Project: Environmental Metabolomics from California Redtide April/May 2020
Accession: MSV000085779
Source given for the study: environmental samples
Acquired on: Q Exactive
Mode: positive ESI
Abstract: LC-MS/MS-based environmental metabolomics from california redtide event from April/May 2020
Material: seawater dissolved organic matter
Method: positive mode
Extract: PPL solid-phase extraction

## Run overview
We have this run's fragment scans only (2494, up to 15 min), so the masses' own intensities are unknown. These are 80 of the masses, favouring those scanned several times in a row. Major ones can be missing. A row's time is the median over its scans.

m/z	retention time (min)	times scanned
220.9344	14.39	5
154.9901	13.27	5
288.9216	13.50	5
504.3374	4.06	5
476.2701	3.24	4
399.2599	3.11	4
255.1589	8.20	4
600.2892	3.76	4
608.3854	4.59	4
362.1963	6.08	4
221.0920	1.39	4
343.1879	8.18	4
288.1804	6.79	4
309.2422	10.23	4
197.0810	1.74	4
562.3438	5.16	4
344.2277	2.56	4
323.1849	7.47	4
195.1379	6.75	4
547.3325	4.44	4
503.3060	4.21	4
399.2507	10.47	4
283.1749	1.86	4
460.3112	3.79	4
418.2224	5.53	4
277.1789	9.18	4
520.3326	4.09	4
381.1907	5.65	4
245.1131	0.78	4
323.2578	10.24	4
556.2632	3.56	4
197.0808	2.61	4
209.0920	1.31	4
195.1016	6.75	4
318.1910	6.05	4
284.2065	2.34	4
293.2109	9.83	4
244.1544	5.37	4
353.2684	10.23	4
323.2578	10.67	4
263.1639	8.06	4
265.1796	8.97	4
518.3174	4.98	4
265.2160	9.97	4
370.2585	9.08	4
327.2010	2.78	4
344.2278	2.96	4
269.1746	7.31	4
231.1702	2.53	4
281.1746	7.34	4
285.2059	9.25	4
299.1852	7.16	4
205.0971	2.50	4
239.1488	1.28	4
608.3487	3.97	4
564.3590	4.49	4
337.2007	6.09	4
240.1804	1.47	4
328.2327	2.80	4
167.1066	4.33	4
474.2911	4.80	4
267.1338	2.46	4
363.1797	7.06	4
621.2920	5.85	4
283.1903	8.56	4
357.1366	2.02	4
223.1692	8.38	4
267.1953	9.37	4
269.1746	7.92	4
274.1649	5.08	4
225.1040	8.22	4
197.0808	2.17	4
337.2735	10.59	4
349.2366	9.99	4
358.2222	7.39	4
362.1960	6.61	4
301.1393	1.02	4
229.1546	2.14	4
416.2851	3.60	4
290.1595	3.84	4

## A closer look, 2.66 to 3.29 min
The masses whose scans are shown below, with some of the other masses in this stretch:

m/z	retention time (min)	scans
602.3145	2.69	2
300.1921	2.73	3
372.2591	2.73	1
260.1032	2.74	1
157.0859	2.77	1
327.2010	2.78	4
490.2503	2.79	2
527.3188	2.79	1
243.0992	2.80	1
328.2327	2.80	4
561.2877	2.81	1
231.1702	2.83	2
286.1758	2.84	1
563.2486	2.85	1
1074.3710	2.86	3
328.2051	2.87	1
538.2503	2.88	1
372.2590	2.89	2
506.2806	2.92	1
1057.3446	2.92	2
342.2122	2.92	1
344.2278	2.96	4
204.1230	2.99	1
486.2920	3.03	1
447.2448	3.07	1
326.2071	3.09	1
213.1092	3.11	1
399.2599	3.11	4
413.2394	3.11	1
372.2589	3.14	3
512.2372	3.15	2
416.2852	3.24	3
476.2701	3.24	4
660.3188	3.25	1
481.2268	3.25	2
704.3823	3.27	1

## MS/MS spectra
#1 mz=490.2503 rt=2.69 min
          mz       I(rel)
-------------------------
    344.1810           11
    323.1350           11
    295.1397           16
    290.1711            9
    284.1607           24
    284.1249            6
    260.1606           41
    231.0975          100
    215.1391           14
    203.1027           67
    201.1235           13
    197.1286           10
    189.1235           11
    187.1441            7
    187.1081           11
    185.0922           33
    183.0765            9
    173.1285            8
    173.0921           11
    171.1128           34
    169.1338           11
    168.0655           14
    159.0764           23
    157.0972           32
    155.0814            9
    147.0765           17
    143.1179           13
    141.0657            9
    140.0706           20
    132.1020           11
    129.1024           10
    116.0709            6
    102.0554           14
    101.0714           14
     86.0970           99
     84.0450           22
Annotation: Ion formula probably C20H36N5O9+. Estimated probability 0.79.
Annotated peaks:
323.1350 C13H23O9+ (C7H13N5 lost)
295.1397 C12H23O8+ (C8H13N5O lost)
290.1711 C12H24N3O5+
284.1607 C13H22N3O4+
284.1249 C12H18N3O5+
260.1606 C11H22N3O4+
231.0975 C9H15N2O5+
215.1391 C10H19N2O3+
203.1027 C8H15N2O4+
201.1235 C9H17N2O3+
197.1286 C10H17N2O2+
189.1235 C8H17N2O3+
187.1441 C9H19N2O2+
187.1081 C8H15N2O3+
185.0922 C8H13N2O3+
183.0765 C8H11N2O3+
173.1285 C8H17N2O2+
173.0921 C7H13N2O3+
171.1128 C8H15N2O2+
169.1338 C9H17N2O+
168.0655 C8H10NO3+
159.0764 C6H11N2O3+
157.0972 C7H13N2O2+
155.0814 C7H11N2O2+
147.0765 C5H11N2O3+
143.1179 C7H15N2O+
141.0657 C6H9N2O2+
140.0706 C7H10NO2+
132.1020 C6H14NO2+
129.1024 C6H13N2O+
116.0709 C5H10NO2+
102.0554 C4H8NO2+
101.0714 C4H9N2O+
86.0970 C5H12N+
84.0450 C4H6NO+

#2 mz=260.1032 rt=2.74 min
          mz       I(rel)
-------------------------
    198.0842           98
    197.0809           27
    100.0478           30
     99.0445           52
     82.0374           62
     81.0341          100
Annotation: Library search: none. No formula scored well. By mass alone: 99.0445 C5H7O2+, 81.0341 C5H5O+.

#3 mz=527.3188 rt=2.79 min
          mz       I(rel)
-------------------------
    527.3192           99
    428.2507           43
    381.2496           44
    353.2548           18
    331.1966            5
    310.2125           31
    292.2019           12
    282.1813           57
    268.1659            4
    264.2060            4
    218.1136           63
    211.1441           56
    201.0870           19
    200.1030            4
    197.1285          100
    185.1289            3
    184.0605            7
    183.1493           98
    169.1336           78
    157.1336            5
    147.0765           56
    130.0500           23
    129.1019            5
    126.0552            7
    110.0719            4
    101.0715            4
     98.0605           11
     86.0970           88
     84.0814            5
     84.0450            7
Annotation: Likely formula C24H42N6O7 ([M+H]+, ion C24H43N6O7+). Estimated probability 1.00. Likely class: Polypeptides.
Annotated peaks:
527.3192 precursor
428.2507 C19H34N5O6+ (C5H9NO lost)
381.2496 C19H33N4O4+ (C5H10N2O3 lost)
310.2125 C16H28N3O3+
292.2019 C16H26N3O2+
282.1813 C14H24N3O3+
218.1136 C8H16N3O4+
211.1441 C11H19N2O2+
201.0870 C8H13N2O4+
197.1285 C10H17N2O2+
184.0605 C8H10NO4+
183.1493 C10H19N2O+
169.1336 C9H17N2O+
157.1336 C8H17N2O+
147.0765 C5H11N2O3+
130.0500 C5H8NO3+
129.1019 C6H13N2O+
126.0552 C6H8NO2+
98.0605 C5H8NO+
86.0970 C5H12N+
84.0814 C5H10N+
84.0450 C4H6NO+

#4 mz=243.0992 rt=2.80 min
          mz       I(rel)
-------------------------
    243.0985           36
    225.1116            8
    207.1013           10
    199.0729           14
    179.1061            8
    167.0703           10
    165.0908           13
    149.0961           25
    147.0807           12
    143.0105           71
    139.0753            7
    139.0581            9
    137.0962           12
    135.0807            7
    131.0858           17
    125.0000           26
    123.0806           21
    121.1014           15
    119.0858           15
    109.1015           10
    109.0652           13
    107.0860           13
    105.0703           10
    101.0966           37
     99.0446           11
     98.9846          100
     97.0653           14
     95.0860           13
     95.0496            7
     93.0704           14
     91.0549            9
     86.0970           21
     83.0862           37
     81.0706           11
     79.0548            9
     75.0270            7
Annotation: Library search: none. No formula scored well. By mass alone: 149.0961 C10H13O+, 135.0807 C9H11O+, 131.0858 C10H11+, 119.0858 C9H11+, 109.1015 C8H13+, 109.0652 C7H9O+, 107.0860 C8H11+, 105.0703 C8H9+, 101.0966 C6H13O+, 99.0446 C5H7O2+, 97.0653 C6H9O+, 95.0860 C7H11+, 95.0496 C6H7O+, 93.0704 C7H9+, 91.0549 C7H7+, 86.0970 C5H12N+, 83.0862 C6H11+, 79.0548 C6H7+. Possible markers: 86.0970 (leucine or isoleucine immonium).

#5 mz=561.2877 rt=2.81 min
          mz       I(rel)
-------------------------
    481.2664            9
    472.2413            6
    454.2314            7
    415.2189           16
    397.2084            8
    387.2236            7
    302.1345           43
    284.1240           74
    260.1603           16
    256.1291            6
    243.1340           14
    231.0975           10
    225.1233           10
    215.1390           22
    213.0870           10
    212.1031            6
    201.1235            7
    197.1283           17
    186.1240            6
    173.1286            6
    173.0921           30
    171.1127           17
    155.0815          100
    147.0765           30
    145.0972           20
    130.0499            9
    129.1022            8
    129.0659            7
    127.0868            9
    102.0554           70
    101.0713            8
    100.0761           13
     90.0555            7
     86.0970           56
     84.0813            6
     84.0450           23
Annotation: Likely formula C23H40N6O10 ([M+H]+, ion C23H41N6O10+). Estimated probability 0.99.
Annotated peaks:
472.2413 C20H34N5O8+ (C3H7NO2 lost)
454.2314 C20H32N5O7+ (C3H9NO3 lost)
415.2189 C18H31N4O7+ (C5H10N2O3 lost)
302.1345 C12H20N3O6+
284.1240 C12H18N3O5+
260.1603 C11H22N3O4+
256.1291 C11H18N3O4+
243.1340 C11H19N2O4+
231.0975 C9H15N2O5+
225.1233 C11H17N2O3+
215.1390 C10H19N2O3+
213.0870 C9H13N2O4+
212.1031 C9H14N3O3+
201.1235 C9H17N2O3+
197.1283 C10H17N2O2+
186.1240 C8H16N3O2+
173.1286 C8H17N2O2+
173.0921 C7H13N2O3+
171.1127 C8H15N2O2+
155.0815 C7H11N2O2+
147.0765 C5H11N2O3+
145.0972 C6H13N2O2+
130.0499 C5H8NO3+
129.1022 C6H13N2O+
129.0659 C5H9N2O2+
127.0868 C6H11N2O+
102.0554 C4H8NO2+
101.0713 C4H9N2O+
100.0761 C5H10NO+
90.0555 C3H8NO2+
86.0970 C5H12N+
84.0813 C5H10N+
84.0450 C4H6NO+

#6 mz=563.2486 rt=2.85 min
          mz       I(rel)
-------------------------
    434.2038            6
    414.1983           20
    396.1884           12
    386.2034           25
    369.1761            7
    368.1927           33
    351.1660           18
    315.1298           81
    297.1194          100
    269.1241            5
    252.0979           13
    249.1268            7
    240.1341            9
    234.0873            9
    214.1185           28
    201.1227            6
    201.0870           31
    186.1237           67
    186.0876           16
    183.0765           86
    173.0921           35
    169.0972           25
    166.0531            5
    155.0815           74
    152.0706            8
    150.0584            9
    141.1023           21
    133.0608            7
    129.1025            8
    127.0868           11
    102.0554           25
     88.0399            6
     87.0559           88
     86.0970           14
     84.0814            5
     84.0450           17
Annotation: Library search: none. No formula scored well. By mass alone: 173.0921 C7H13N2O3+, 169.0972 C8H13N2O2+, 155.0815 C7H11N2O2+, 152.0706 C8H10NO2+, 141.1023 C7H13N2O+, 129.1025 C6H13N2O+, 127.0868 C6H11N2O+, 102.0554 C4H8NO2+, 88.0399 C3H6NO2+, 87.0559 C3H7N2O+, 86.0970 C5H12N+, 84.0450 C4H6NO+. Possible markers: 84.0450 (glutamate or glutamine fragment).

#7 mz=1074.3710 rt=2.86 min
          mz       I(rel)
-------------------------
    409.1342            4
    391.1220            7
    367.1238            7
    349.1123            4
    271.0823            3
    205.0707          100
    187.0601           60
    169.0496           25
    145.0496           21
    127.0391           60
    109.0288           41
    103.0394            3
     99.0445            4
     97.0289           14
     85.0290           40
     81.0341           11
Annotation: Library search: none. No formula scored well. By mass alone: 145.0496 C6H9O4+, 127.0391 C6H7O3+, 109.0288 C6H5O2+, 97.0289 C5H5O2+, 85.0290 C4H5O2+, 81.0341 C5H5O+.

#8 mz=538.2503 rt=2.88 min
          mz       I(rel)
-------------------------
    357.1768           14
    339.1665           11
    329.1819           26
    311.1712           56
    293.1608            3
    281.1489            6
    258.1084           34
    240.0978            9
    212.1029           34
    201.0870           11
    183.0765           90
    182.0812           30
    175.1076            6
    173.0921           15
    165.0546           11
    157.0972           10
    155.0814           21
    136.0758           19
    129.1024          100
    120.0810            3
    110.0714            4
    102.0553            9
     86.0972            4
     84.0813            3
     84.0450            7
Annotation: Likely formula C24H35N5O9 ([M+H]+, ion C24H36N5O9+). Estimated probability 1.00.
Ranked candidates for C24H35N5O9 [M+H]+:
CC(NC(=O)C(N)CCC(=O)O)C(=O)NCC(=O)NC(C(=O)NC(Cc1ccc(O)cc1)C(=O)O)C(C)C (in silico), p=16%
something else, p=84%
Annotated peaks:
357.1768 C15H25N4O6+ (C9H11NO3 lost)
258.1084 C10H16N3O5+
240.0978 C10H14N3O4+
212.1029 C9H14N3O3+
201.0870 C8H13N2O4+
183.0765 C8H11N2O3+
182.0812 C9H12NO3+
175.1076 C7H15N2O3+
173.0921 C7H13N2O3+
165.0546 C9H9O3+
157.0972 C7H13N2O2+
155.0814 C7H11N2O2+
136.0758 C8H10NO+
129.1024 C6H13N2O+
102.0553 C4H8NO2+
84.0450 C4H6NO+

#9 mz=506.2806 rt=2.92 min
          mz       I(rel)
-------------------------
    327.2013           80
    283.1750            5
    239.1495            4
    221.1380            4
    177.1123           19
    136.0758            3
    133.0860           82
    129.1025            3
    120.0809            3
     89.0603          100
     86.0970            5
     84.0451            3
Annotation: Likely formula C20H40O13 ([M+NH4]+, ion C20H44NO13+). Estimated probability 0.95. Likely class: Organooxygen compounds.
Ranked candidates for C20H40O13 [M+NH4]+:
OCCOCCOCCOCCOCCOCCOCCOC1OC(CO)C(O)C(O)C1O (in silico), p=20%
something else, p=80%
Annotated peaks:
327.2013 C14H31O8+ (C6H13NO5 lost)
283.1750 C12H27O7+
177.1123 C8H17O4+
89.0603 C4H9O2+

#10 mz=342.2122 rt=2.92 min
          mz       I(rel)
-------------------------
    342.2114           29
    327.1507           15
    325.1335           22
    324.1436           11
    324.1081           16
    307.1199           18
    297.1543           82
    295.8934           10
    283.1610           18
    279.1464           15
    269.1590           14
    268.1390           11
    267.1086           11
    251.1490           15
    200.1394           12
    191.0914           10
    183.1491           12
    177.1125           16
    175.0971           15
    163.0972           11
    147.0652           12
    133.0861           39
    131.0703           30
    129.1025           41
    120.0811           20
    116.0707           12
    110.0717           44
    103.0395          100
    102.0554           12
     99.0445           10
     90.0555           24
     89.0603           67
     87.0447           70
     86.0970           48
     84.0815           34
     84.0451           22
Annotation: Composition C14H32NO8+; not identified further. Estimated probability 0.96.
Annotated peaks:
342.2114 precursor
297.1543 C12H25O8+ (C2H7N lost)
268.1390 C10H22NO7+ (C4H10O lost)
251.1490 C11H23O6+ (C3H9NO2 lost)
177.1125 C8H17O4+ (C6H15NO4 lost)
175.0971 C8H15O4+
163.0972 C7H15O4+ (C7H17NO4 lost)
147.0652 C6H11O4+
131.0703 C6H11O3+
103.0395 C4H7O3+
99.0445 C5H7O2+
89.0603 C4H9O2+
87.0447 C4H7O2+

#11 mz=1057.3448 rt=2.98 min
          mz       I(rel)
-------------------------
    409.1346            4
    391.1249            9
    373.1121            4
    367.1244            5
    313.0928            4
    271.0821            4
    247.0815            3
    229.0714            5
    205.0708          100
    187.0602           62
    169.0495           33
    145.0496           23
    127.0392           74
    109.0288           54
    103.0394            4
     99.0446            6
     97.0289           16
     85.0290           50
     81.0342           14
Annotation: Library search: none. No formula scored well. By mass alone: 145.0496 C6H9O4+, 127.0392 C6H7O3+, 109.0288 C6H5O2+, 99.0446 C5H7O2+, 97.0289 C5H5O2+, 85.0290 C4H5O2+.

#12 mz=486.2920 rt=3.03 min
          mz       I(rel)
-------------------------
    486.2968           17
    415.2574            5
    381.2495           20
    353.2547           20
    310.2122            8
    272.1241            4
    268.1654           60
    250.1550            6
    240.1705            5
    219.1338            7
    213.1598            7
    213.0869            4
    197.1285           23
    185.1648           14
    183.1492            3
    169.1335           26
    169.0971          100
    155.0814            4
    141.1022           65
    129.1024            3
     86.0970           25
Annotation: Likely formula C22H39N5O7 ([M+H]+, ion C22H40N5O7+). Estimated probability 0.93. Likely class: Polypeptides.
Annotated peaks:
486.2968 precursor
381.2495 C19H33N4O4+ (C3H7NO3 lost)
268.1654 C13H22N3O3+
250.1550 C13H20N3O2+
240.1705 C12H22N3O2+
219.1338 C9H19N2O4+
213.1598 C11H21N2O2+
197.1285 C10H17N2O2+
185.1648 C10H21N2O+
169.1335 C9H17N2O+
169.0971 C8H13N2O2+
141.1022 C7H13N2O+
86.0970 C5H12N+

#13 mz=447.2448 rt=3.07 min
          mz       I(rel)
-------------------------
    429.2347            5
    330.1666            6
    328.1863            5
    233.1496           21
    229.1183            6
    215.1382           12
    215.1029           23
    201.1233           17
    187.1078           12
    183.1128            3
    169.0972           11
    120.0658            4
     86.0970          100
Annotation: Likely formula C19H34N4O8 ([M+H]+, ion C19H35N4O8+). Estimated probability 0.99. Likely class: Polypeptides.
Annotated peaks:
429.2347 C19H33N4O7+ (H2O lost)
330.1666 C14H24N3O6+ (C5H11NO2 lost)
233.1496 C10H21N2O4+
229.1183 C10H17N2O4+
215.1029 C9H15N2O4+
201.1233 C9H17N2O3+
187.1078 C8H15N2O3+
169.0972 C8H13N2O2+
120.0658 C4H10NO3+
86.0970 C5H12N+

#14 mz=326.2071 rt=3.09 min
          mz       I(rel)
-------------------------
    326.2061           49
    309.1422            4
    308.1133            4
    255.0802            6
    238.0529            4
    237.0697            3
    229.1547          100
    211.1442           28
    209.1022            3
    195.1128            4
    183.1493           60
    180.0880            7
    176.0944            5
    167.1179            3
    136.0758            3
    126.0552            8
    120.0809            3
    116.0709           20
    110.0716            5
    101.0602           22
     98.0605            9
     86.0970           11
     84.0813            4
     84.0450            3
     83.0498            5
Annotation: [M+H]+ of C16H27N3O4; a weak lead is Pro-Pro-Ile, CCC(C)C(NC(=O)C1CCCN1C(=O)C1CCCN1)C(=O)O or something close to it. Estimated probability 0.50. Likely class: Polypeptides.
Ranked candidates for C16H27N3O4 [M+H]+:
Pro-Pro-Ile, CCC(C)C(NC(=O)C1CCCN1C(=O)C1CCCN1)C(=O)O, p=34%
something else, p=66%
Annotated peaks:
326.2061 precursor
229.1547 C11H21N2O3+ (C5H7NO lost)
211.1442 C11H19N2O2+ (C5H9NO2 lost)
195.1128 C10H15N2O2+ (C6H13NO2 lost)
183.1493 C10H19N2O+ (C6H9NO3 lost)
126.0552 C6H8NO2+
116.0709 C5H10NO2+
110.0716 C5H8N3+
101.0602 C5H9O2+
98.0605 C5H8NO+
86.0970 C5H12N+
84.0813 C5H10N+
83.0498 C5H7O+

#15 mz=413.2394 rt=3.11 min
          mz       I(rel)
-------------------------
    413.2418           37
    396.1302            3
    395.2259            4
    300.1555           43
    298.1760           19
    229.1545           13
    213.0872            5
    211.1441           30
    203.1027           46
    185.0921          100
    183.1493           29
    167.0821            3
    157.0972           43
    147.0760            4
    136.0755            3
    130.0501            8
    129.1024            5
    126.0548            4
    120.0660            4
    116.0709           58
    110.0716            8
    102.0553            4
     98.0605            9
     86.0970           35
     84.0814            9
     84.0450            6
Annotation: Likely formula C19H32N4O6 ([M+H]+, ion C19H33N4O6+). Estimated probability 1.00. Likely class: Polypeptides.
Ranked candidates for C19H32N4O6 [M+H]+:
CC(C)CC(N)C(=O)N1CCCC1C(=O)NC(CO)C(=O)N1CCCC1C(=O)O (in silico), p=7%
CCC(C)C(N)C(=O)N1CCCC1C(=O)NC(CO)C(=O)N1CCCC1C(=O)O (in silico), p=7%
something else, p=86%
Annotated peaks:
413.2418 precursor
300.1555 C13H22N3O5+ (C6H11NO lost)
298.1760 C14H24N3O4+ (C5H9NO2 lost)
229.1545 C11H21N2O3+ (C8H12N2O3 lost)
213.0872 C9H13N2O4+
211.1441 C11H19N2O2+
203.1027 C8H15N2O4+
185.0921 C8H13N2O3+
183.1493 C10H19N2O+
157.0972 C7H13N2O2+
130.0501 C5H8NO3+
129.1024 C6H13N2O+
126.0548 C6H8NO2+
116.0709 C5H10NO2+
110.0716 C5H8N3+
98.0605 C5H8NO+
86.0970 C5H12N+
84.0814 C5H10N+
84.0450 C4H6NO+

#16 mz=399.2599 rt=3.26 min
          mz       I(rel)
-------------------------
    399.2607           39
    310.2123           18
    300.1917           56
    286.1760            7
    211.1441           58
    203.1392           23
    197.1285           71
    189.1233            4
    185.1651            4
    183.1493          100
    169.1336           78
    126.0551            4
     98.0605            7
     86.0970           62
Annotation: Likely formula C19H34N4O5 ([M+H]+, ion C19H35N4O5+). Estimated probability 1.00. Likely class: Polypeptides.
Ranked candidates for C19H34N4O5 [M+H]+:
CCC(C)C(NC(=O)C1CCCN1C(=O)C(N)C(C)C)C(=O)NC(C)C(=O)O (in silico), p=6%
CC(C)CC(NC(=O)C1CCCN1C(=O)C(N)C(C)C)C(=O)NC(C)C(=O)O (in silico), p=6%
something else, p=88%
Annotated peaks:
399.2607 precursor
310.2123 C16H28N3O3+ (C3H7NO2 lost)
300.1917 C14H26N3O4+ (C5H9NO lost)
286.1760 C13H24N3O4+ (C6H11NO lost)
211.1441 C11H19N2O2+ (C8H16N2O3 lost)
203.1392 C9H19N2O3+ (C10H16N2O2 lost)
197.1285 C10H17N2O2+
185.1651 C10H21N2O+
183.1493 C10H19N2O+
169.1336 C9H17N2O+
98.0605 C5H8NO+
86.0970 C5H12N+

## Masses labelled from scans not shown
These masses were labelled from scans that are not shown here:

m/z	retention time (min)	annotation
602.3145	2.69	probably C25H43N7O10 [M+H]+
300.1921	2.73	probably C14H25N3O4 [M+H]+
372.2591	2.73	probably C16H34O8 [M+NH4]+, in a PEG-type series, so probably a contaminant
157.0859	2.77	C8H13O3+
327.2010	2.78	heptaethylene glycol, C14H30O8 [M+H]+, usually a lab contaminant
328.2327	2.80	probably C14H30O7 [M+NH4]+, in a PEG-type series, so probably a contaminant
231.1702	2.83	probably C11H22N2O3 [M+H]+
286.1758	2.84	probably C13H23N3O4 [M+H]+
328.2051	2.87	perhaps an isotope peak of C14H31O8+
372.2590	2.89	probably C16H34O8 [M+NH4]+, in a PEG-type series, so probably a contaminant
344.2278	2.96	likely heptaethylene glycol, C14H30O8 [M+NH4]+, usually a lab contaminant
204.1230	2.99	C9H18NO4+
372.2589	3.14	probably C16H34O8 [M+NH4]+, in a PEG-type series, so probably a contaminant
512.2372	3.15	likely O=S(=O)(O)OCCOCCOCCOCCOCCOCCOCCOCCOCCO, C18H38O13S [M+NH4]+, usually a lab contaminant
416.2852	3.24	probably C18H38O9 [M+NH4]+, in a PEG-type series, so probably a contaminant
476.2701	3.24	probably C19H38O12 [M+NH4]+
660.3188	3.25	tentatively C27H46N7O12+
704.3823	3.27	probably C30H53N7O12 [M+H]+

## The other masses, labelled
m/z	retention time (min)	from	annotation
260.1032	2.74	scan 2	unknown
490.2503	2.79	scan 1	tentatively C20H36N5O9+
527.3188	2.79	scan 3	probably C24H42N6O7 [M+H]+
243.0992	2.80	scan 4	unknown
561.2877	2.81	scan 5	probably C23H40N6O10 [M+H]+
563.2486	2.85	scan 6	unknown
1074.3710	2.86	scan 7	unknown
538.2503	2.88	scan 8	probably C24H35N5O9 [M+H]+
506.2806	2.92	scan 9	probably C20H40O13 [M+NH4]+, in a PEG-type series, so probably a contaminant
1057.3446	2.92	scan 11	unknown
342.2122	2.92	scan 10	C14H32NO8+
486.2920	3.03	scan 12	probably C22H39N5O7 [M+H]+
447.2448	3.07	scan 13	probably C19H34N4O8 [M+H]+
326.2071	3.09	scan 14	tentatively Pro-Pro-Ile or an isomer, C16H27N3O4 [M+H]+
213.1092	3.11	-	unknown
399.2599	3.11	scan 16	probably C19H34N4O5 [M+H]+
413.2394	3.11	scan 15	probably C19H32N4O6 [M+H]+
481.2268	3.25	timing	probably [M+Na]+ of the molecule that gives 476.2701 (C19H38O12)

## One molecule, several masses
- At 3.24 min, 2 masses probably come from one molecule, C19H38O12: 476.2701 [M+NH4]+ and 481.2268 [M+Na]+.